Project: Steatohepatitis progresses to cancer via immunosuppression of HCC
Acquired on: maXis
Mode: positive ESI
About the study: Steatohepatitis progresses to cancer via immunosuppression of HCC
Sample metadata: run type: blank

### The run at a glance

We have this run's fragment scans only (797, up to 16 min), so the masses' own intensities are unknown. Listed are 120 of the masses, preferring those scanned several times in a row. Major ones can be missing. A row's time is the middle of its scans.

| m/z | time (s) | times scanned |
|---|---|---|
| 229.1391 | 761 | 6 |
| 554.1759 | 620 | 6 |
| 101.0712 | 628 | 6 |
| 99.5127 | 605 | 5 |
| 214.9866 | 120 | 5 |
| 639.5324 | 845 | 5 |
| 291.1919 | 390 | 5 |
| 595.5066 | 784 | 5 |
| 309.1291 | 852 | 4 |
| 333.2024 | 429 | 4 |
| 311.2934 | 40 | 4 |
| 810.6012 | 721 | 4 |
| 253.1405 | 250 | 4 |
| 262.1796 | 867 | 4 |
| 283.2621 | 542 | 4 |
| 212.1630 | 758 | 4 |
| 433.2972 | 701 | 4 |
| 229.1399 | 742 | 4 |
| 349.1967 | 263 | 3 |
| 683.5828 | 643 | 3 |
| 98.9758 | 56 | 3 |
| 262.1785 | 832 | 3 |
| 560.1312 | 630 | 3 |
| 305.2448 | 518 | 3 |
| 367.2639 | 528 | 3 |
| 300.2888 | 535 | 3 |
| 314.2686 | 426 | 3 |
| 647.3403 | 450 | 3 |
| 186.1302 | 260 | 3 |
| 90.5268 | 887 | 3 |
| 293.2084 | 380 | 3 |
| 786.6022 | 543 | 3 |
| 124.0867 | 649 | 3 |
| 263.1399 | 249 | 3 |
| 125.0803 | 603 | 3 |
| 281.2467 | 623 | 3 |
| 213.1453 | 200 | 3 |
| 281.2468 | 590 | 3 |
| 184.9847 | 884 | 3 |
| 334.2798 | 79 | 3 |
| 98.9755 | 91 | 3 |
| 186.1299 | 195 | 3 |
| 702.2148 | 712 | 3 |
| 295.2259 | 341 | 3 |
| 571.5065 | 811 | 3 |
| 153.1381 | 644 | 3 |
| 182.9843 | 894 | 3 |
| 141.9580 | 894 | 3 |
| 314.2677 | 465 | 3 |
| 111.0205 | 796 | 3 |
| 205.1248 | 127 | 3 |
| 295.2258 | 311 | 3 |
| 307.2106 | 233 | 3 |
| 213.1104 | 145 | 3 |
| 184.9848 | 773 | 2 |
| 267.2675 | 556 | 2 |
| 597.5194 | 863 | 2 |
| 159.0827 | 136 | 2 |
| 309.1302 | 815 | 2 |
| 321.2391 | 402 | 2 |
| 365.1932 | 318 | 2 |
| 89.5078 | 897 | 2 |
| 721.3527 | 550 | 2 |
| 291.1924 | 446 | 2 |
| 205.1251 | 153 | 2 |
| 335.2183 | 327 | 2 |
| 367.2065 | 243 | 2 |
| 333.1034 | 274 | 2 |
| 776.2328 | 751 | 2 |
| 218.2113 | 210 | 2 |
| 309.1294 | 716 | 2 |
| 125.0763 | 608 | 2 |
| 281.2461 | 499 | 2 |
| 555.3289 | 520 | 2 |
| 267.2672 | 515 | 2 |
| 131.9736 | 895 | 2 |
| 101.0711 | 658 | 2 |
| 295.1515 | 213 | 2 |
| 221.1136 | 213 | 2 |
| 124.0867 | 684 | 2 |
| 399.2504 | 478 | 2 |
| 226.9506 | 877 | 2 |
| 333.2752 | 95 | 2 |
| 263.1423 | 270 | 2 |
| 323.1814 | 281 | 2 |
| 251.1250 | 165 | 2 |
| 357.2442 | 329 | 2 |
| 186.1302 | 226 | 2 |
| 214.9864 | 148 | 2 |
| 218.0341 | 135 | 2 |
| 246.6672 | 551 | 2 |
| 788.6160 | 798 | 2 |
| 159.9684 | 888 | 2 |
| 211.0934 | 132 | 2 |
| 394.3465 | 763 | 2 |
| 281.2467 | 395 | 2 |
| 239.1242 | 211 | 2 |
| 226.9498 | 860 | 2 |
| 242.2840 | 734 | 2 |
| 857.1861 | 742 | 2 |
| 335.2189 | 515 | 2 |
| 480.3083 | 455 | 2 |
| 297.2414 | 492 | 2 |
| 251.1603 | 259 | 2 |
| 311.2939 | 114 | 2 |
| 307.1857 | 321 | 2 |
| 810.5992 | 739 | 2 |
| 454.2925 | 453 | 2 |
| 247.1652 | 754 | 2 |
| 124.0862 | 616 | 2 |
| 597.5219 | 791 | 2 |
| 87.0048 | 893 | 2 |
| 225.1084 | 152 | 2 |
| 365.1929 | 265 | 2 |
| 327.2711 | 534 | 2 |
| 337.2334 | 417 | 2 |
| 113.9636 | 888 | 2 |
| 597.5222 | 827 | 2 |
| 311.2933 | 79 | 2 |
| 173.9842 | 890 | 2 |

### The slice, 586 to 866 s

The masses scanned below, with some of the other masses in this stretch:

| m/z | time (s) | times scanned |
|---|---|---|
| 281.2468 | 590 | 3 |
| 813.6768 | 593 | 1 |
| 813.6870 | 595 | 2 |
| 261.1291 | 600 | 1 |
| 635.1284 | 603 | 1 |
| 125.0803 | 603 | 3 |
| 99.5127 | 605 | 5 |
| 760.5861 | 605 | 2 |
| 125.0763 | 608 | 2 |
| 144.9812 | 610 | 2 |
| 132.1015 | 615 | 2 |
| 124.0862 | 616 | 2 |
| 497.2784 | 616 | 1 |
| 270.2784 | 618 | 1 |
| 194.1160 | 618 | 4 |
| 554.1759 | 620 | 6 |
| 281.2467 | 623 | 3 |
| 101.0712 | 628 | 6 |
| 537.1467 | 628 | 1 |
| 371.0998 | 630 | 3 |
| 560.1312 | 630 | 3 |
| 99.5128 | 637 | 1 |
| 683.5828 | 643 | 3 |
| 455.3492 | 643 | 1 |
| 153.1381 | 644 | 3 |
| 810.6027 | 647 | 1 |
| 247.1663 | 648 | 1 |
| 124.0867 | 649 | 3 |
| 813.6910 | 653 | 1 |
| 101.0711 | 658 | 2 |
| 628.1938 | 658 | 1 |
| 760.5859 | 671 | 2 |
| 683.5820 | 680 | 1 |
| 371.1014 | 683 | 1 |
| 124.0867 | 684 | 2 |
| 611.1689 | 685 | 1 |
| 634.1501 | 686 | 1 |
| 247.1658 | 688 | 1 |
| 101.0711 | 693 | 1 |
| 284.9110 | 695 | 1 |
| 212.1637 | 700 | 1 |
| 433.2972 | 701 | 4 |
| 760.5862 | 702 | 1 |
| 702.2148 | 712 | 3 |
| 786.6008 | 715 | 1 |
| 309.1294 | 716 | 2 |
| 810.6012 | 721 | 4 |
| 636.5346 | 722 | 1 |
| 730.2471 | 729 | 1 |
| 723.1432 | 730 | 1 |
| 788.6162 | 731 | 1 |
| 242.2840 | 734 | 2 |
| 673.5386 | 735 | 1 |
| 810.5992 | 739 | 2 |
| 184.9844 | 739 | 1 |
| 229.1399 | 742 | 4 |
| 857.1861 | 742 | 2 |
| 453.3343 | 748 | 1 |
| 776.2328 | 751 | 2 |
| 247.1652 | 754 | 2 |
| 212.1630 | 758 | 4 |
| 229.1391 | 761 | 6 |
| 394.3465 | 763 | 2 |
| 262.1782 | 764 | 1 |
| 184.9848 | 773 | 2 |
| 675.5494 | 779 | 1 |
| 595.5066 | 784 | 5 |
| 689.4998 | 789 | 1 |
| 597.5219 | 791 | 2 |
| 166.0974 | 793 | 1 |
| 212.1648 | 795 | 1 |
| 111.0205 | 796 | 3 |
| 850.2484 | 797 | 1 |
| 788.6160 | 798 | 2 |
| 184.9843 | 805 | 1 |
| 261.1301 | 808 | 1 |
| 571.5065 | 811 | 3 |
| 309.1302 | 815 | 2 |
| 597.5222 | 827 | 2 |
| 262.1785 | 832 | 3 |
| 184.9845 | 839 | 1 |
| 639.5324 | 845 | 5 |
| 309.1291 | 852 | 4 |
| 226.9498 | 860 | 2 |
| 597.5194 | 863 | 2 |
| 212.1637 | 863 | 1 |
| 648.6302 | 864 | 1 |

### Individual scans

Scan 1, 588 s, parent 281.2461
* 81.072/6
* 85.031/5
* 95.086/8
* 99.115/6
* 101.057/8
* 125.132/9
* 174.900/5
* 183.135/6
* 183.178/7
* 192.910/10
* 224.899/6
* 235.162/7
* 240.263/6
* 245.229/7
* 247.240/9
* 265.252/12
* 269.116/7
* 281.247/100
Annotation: Ion formula C18H33O2+; adduct and structure open. This scan alone may not settle the call.

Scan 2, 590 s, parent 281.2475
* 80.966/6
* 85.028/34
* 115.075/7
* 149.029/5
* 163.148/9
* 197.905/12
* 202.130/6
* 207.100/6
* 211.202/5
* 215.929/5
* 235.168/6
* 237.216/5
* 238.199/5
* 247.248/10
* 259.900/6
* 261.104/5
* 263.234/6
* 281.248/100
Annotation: Tentative composition C18H33O2+.

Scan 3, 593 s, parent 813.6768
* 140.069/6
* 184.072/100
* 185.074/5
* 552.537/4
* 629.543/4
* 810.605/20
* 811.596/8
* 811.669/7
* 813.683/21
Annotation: Ion C47H94N2O6P+, likely [M+H]+ of C47H93N2O6P; structure open.
Peak assignments: 184.072 C5H15NO4P+; 552.537 C35H70NO3+; 813.683 C47H94N2O6P+ precursor

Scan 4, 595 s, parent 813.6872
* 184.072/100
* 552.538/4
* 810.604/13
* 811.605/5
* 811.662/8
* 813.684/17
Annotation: SM 42:2;O2, C47H93N2O6P, [M+H]+; sphingomyelin by its class-specific fragments. Only the total of carbons and double bonds is known.
Peak assignments: 184.072 C5H15NO4P+; 552.538 C35H70NO3+; 813.684 C47H94N2O6P+ precursor

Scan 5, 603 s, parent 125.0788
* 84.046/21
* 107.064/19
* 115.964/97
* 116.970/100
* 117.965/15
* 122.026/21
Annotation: Likely inorganic or metal-containing ion.

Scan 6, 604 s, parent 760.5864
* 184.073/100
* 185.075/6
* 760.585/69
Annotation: Ion C42H83NO8P+, likely [M+H]+ of C42H82NO8P; structure open. Likely class: Glycerophospholipids.
Peak assignments: 184.073 C5H15NO4P+; 760.585 C42H83NO8P+ precursor

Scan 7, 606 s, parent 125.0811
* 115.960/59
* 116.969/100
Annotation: Likely inorganic or metal-containing ion. This scan alone may not settle the call.

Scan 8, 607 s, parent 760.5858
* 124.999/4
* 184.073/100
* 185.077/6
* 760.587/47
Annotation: Ion C42H83NO8P+, likely [M+H]+ of C42H82NO8P; structure open.
Peak assignments: 124.999 C2H6O4P+; 184.073 C5H15NO4P+; 760.587 C42H83NO8P+ precursor

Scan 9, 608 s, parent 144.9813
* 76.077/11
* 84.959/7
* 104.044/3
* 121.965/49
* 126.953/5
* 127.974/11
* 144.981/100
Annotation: Tentative composition C2H7ClO3P+. This scan alone may not settle the call.

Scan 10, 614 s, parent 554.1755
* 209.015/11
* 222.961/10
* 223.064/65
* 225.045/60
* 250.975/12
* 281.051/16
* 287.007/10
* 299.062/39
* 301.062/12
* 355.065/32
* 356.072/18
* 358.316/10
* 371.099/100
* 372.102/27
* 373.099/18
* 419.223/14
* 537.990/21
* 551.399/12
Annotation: Formula: undetermined. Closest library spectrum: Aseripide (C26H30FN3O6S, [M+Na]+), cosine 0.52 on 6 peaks; too weak to name it.

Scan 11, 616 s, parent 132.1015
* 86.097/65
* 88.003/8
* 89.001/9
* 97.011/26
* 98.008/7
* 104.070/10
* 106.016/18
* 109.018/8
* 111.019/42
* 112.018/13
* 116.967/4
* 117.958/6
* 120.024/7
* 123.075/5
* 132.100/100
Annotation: Precursor loses C2H4 to 104.070, CH2O2 to 86.097. By mass alone: 104.070 C4H10NO2+, 86.097 C5H12N+. Commonly read as 86.097 (leucine or isoleucine immonium), though other structures fit. Formula: undetermined. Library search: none.

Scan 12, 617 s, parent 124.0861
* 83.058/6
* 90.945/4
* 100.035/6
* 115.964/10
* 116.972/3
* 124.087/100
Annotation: Ion formula C6H10N3+; adduct and structure open. This scan alone may not settle the call.

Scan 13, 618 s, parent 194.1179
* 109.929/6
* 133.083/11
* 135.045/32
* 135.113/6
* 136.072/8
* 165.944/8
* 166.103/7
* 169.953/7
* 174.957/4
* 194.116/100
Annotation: Tentative composition C11H16NO2+.

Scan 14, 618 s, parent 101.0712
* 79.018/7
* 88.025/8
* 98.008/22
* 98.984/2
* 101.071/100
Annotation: Tentative composition C4H9N2O+. This scan alone may not settle the call.

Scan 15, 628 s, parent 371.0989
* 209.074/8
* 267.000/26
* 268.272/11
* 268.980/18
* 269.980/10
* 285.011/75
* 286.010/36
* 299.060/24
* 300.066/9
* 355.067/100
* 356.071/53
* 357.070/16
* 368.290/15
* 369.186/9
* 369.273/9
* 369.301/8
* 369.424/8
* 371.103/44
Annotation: Likely siloxane background ion.

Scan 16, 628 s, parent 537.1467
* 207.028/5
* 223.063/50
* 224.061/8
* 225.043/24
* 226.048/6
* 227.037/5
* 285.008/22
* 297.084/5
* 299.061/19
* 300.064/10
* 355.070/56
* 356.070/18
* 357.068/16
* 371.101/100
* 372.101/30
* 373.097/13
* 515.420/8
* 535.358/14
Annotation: Likely siloxane background ion.

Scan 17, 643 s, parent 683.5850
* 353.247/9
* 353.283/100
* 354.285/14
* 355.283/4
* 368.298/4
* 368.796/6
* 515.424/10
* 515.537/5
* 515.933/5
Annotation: Tentative formulas, best first: C40H80N2O4P+ 0.09. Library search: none.

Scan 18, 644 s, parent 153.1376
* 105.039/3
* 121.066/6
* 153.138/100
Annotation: Tentative composition C9H17N2+. This scan alone may not settle the call.

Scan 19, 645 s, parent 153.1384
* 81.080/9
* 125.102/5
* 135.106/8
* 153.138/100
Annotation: Tentative composition C9H17N2+.

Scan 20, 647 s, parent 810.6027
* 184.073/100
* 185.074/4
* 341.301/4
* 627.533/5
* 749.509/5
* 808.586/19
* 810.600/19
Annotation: Ion C46H85NO8P+, likely [M+H]+ of C46H84NO8P; structure open.
Peak assignments: 184.073 C5H15NO4P+; 341.301 C21H41O3+; 627.533 C41H71O4+; 810.600 C46H85NO8P+ precursor

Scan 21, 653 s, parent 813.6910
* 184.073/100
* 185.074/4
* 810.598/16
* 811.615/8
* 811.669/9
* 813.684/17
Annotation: Ion C47H94N2O6P+, likely [M+H]+ of C47H93N2O6P; structure open.
Peak assignments: 184.073 C5H15NO4P+; 813.684 C47H94N2O6P+ precursor

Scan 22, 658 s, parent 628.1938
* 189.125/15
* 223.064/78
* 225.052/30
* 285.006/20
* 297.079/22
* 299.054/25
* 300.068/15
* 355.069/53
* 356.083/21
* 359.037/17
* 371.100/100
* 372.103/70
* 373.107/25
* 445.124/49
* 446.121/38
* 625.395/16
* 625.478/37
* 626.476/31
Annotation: Likely siloxane background ion. This scan alone may not settle the call.

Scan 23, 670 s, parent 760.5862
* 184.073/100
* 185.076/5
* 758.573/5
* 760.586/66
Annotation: [M+H]+ of PC 34:1, C42H82NO8P (rule-based lipid annotation). Only the total of carbons and double bonds is known.
Peak assignments: 184.073 C5H15NO4P+; 760.586 C42H83NO8P+ precursor

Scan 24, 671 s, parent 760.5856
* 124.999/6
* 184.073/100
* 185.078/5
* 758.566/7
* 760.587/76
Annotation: Lipid: PC 34:1 (C42H82NO8P, [M+H]+).
Peak assignments: 124.999 C2H6O4P+; 184.073 C5H15NO4P+; 760.587 C42H83NO8P+ precursor

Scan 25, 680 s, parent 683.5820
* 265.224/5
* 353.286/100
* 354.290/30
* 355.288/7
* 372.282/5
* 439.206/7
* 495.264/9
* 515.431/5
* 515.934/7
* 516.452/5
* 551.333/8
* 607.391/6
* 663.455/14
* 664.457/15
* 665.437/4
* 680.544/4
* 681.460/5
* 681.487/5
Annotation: Tentative formulas, best first: C41H79O7+ 0.12. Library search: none.

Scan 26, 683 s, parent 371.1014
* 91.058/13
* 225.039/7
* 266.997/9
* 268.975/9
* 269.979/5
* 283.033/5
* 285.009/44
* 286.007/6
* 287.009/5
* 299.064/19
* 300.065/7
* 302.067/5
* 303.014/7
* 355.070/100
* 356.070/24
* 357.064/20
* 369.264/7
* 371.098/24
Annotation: Likely siloxane background ion.

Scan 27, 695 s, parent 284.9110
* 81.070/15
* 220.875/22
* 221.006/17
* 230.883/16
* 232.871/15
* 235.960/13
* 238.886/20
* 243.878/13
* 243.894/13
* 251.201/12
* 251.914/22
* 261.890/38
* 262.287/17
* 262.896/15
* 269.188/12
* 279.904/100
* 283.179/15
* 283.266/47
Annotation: By mass alone: 81.070 C6H9+. Formula: undetermined. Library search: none.

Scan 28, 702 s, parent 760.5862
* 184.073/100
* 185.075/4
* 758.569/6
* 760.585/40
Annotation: Fragments are those of a phosphatidylcholine. Mass fits PC 34:1, C42H82NO8P, as [M+H]+. Sum composition; the individual chains are not resolved.
Peak assignments: 184.073 C5H15NO4P+; 760.585 C42H83NO8P+ precursor

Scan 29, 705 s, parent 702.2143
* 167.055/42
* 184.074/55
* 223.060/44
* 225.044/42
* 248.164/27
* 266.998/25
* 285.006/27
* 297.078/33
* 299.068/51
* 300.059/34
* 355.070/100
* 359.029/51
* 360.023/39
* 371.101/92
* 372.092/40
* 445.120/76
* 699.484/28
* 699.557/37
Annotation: Likely siloxane background ion. This scan alone may not settle the call.

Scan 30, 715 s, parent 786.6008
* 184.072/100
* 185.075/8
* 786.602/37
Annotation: Level 3: PC 36:2 | C44H84NO8P | [M+H]+. Sum composition; the individual chains are not resolved.
Peak assignments: 184.072 C5H15NO4P+; 786.602 C44H85NO8P+ precursor

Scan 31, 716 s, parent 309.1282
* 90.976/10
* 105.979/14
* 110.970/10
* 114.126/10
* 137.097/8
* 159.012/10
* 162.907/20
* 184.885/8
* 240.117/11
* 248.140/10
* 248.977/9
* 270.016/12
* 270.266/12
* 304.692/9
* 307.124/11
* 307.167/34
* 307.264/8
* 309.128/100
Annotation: By mass alone: 137.097 C9H13O+, 114.126 C7H16N+. Formula: undetermined. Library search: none.

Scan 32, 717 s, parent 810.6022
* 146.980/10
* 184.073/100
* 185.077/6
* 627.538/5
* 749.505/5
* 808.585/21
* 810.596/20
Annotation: Ion C46H85NO8P+, likely [M+H]+ of C46H84NO8P; structure open.
Peak assignments: 184.073 C5H15NO4P+; 627.538 C41H71O4+; 810.596 C46H85NO8P+ precursor

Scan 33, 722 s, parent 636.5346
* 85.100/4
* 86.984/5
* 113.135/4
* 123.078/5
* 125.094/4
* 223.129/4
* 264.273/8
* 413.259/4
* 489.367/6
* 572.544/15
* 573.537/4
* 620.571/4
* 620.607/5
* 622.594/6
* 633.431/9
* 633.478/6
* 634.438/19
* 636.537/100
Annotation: By mass alone: 85.100 C6H13+. Formula: undetermined. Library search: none.

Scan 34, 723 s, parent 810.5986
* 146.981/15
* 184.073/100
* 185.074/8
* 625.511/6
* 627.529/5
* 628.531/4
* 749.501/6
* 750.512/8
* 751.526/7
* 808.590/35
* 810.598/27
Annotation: Ion C46H85NO8P+, likely [M+H]+ of C46H84NO8P; structure open.
Peak assignments: 184.073 C5H15NO4P+; 625.511 C34H74O7P+; 628.531 C40H70NO4+; 751.526 C43H76O8P+ (C3H9N lost); 810.598 C46H85NO8P+ precursor

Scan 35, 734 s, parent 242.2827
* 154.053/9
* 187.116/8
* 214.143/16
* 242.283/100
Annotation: Tentative composition C16H36N+.

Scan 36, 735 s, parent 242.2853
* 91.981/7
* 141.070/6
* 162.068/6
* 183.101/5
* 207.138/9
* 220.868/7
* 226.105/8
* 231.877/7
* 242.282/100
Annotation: Tentative composition C16H36N+. This scan alone may not settle the call.

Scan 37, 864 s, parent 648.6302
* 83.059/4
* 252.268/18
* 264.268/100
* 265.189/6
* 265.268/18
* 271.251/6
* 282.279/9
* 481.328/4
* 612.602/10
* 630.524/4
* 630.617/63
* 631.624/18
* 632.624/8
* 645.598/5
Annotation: Lipid: Cer 18:1;O2/24:1 (C42H81NO3, [M+H]+). Double-bond positions are not determined.
Peak assignments: 252.268 C17H34N+; 264.268 C18H34N+; 282.279 C18H36NO+; 612.602 C42H78NO+ (2 H2O lost); 630.617 C42H80NO2+ (H2O lost)

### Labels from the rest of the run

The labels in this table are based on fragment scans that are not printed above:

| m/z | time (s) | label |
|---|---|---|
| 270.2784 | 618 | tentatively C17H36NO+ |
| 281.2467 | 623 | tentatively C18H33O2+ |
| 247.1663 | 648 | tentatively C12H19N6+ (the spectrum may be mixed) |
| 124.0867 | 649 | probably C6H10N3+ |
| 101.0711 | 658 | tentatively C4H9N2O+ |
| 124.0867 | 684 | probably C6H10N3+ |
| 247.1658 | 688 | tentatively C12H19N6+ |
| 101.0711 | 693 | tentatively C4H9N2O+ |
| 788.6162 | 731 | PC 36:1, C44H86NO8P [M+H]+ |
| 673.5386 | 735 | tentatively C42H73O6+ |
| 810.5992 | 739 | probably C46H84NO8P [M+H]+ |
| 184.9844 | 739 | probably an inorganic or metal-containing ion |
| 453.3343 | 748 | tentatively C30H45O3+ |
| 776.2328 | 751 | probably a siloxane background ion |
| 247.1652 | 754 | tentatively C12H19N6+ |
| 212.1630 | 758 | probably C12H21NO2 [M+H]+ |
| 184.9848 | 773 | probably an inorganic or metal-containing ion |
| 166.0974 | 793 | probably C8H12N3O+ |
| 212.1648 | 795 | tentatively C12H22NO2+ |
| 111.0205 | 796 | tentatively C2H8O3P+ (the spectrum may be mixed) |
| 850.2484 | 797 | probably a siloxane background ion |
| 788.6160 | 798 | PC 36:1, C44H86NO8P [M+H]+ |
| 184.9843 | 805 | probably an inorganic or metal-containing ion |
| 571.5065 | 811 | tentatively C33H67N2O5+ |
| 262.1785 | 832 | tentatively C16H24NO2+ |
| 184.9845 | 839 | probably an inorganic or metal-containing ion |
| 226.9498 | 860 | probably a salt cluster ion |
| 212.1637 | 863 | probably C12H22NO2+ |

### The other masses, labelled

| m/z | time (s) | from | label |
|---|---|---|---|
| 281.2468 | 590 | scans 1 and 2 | probably C18H33O2+ |
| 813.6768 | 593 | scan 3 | probably C47H93N2O6P [M+H]+ |
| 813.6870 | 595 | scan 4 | SM 42:2;O2, C47H93N2O6P [M+H]+ |
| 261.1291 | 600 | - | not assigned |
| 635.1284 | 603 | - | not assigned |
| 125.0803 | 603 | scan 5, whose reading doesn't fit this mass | not assigned |
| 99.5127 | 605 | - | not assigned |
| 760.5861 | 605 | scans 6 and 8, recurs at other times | probably C42H82NO8P [M+H]+ (perhaps background, or a peak's tail) |
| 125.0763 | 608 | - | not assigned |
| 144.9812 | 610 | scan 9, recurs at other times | tentatively C2H7ClO3P+ (perhaps background, or a peak's tail) |
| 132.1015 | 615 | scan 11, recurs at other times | not assigned (perhaps background, or a peak's tail) |
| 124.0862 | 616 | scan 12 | probably C6H10N3+ |
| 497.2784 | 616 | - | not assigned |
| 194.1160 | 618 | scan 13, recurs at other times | tentatively C11H16NO2+ (perhaps background, or a peak's tail) |
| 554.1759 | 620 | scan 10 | not assigned |
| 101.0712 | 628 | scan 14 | tentatively C4H9N2O+ |
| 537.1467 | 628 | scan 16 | probably a siloxane background ion |
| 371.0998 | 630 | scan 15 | probably a siloxane background ion |
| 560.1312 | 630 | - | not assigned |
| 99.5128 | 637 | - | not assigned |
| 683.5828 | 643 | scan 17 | not assigned |
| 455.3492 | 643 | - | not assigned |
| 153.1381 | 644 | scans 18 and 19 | tentatively C9H17N2+ |
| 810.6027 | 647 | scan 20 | probably C46H84NO8P [M+H]+ |
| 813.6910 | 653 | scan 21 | probably C47H93N2O6P [M+H]+ |
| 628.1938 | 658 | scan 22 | probably a siloxane background ion |
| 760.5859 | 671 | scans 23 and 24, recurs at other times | PC 34:1, C42H82NO8P [M+H]+ (perhaps background, or a peak's tail) |
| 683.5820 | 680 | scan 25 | not assigned |
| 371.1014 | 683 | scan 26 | probably a siloxane background ion |
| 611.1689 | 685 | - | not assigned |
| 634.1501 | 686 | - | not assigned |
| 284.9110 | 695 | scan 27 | not assigned |
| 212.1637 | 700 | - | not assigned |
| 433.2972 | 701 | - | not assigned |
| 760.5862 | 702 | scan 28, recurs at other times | PC 34:1, C42H82NO8P [M+H]+ (perhaps background, or a peak's tail) |
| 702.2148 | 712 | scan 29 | probably a siloxane background ion |
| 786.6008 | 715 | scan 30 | PC 36:2, C44H84NO8P [M+H]+ |
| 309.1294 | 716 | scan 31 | not assigned |
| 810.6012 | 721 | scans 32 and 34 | probably C46H84NO8P [M+H]+ |
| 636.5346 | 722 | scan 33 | not assigned |
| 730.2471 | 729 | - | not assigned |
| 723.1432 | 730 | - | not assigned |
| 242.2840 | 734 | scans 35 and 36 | tentatively C16H36N+ |
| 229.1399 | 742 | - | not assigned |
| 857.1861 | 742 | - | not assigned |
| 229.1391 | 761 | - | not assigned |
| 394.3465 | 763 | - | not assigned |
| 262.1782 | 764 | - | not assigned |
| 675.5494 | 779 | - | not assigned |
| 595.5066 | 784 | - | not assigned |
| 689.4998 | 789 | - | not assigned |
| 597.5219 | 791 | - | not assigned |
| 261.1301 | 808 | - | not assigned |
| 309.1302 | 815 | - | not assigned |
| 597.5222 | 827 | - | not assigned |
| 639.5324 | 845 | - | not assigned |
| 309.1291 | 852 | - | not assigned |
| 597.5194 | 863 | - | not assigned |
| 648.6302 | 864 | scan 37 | Cer 18:1;O2/24:1, C42H81NO3 [M+H]+ |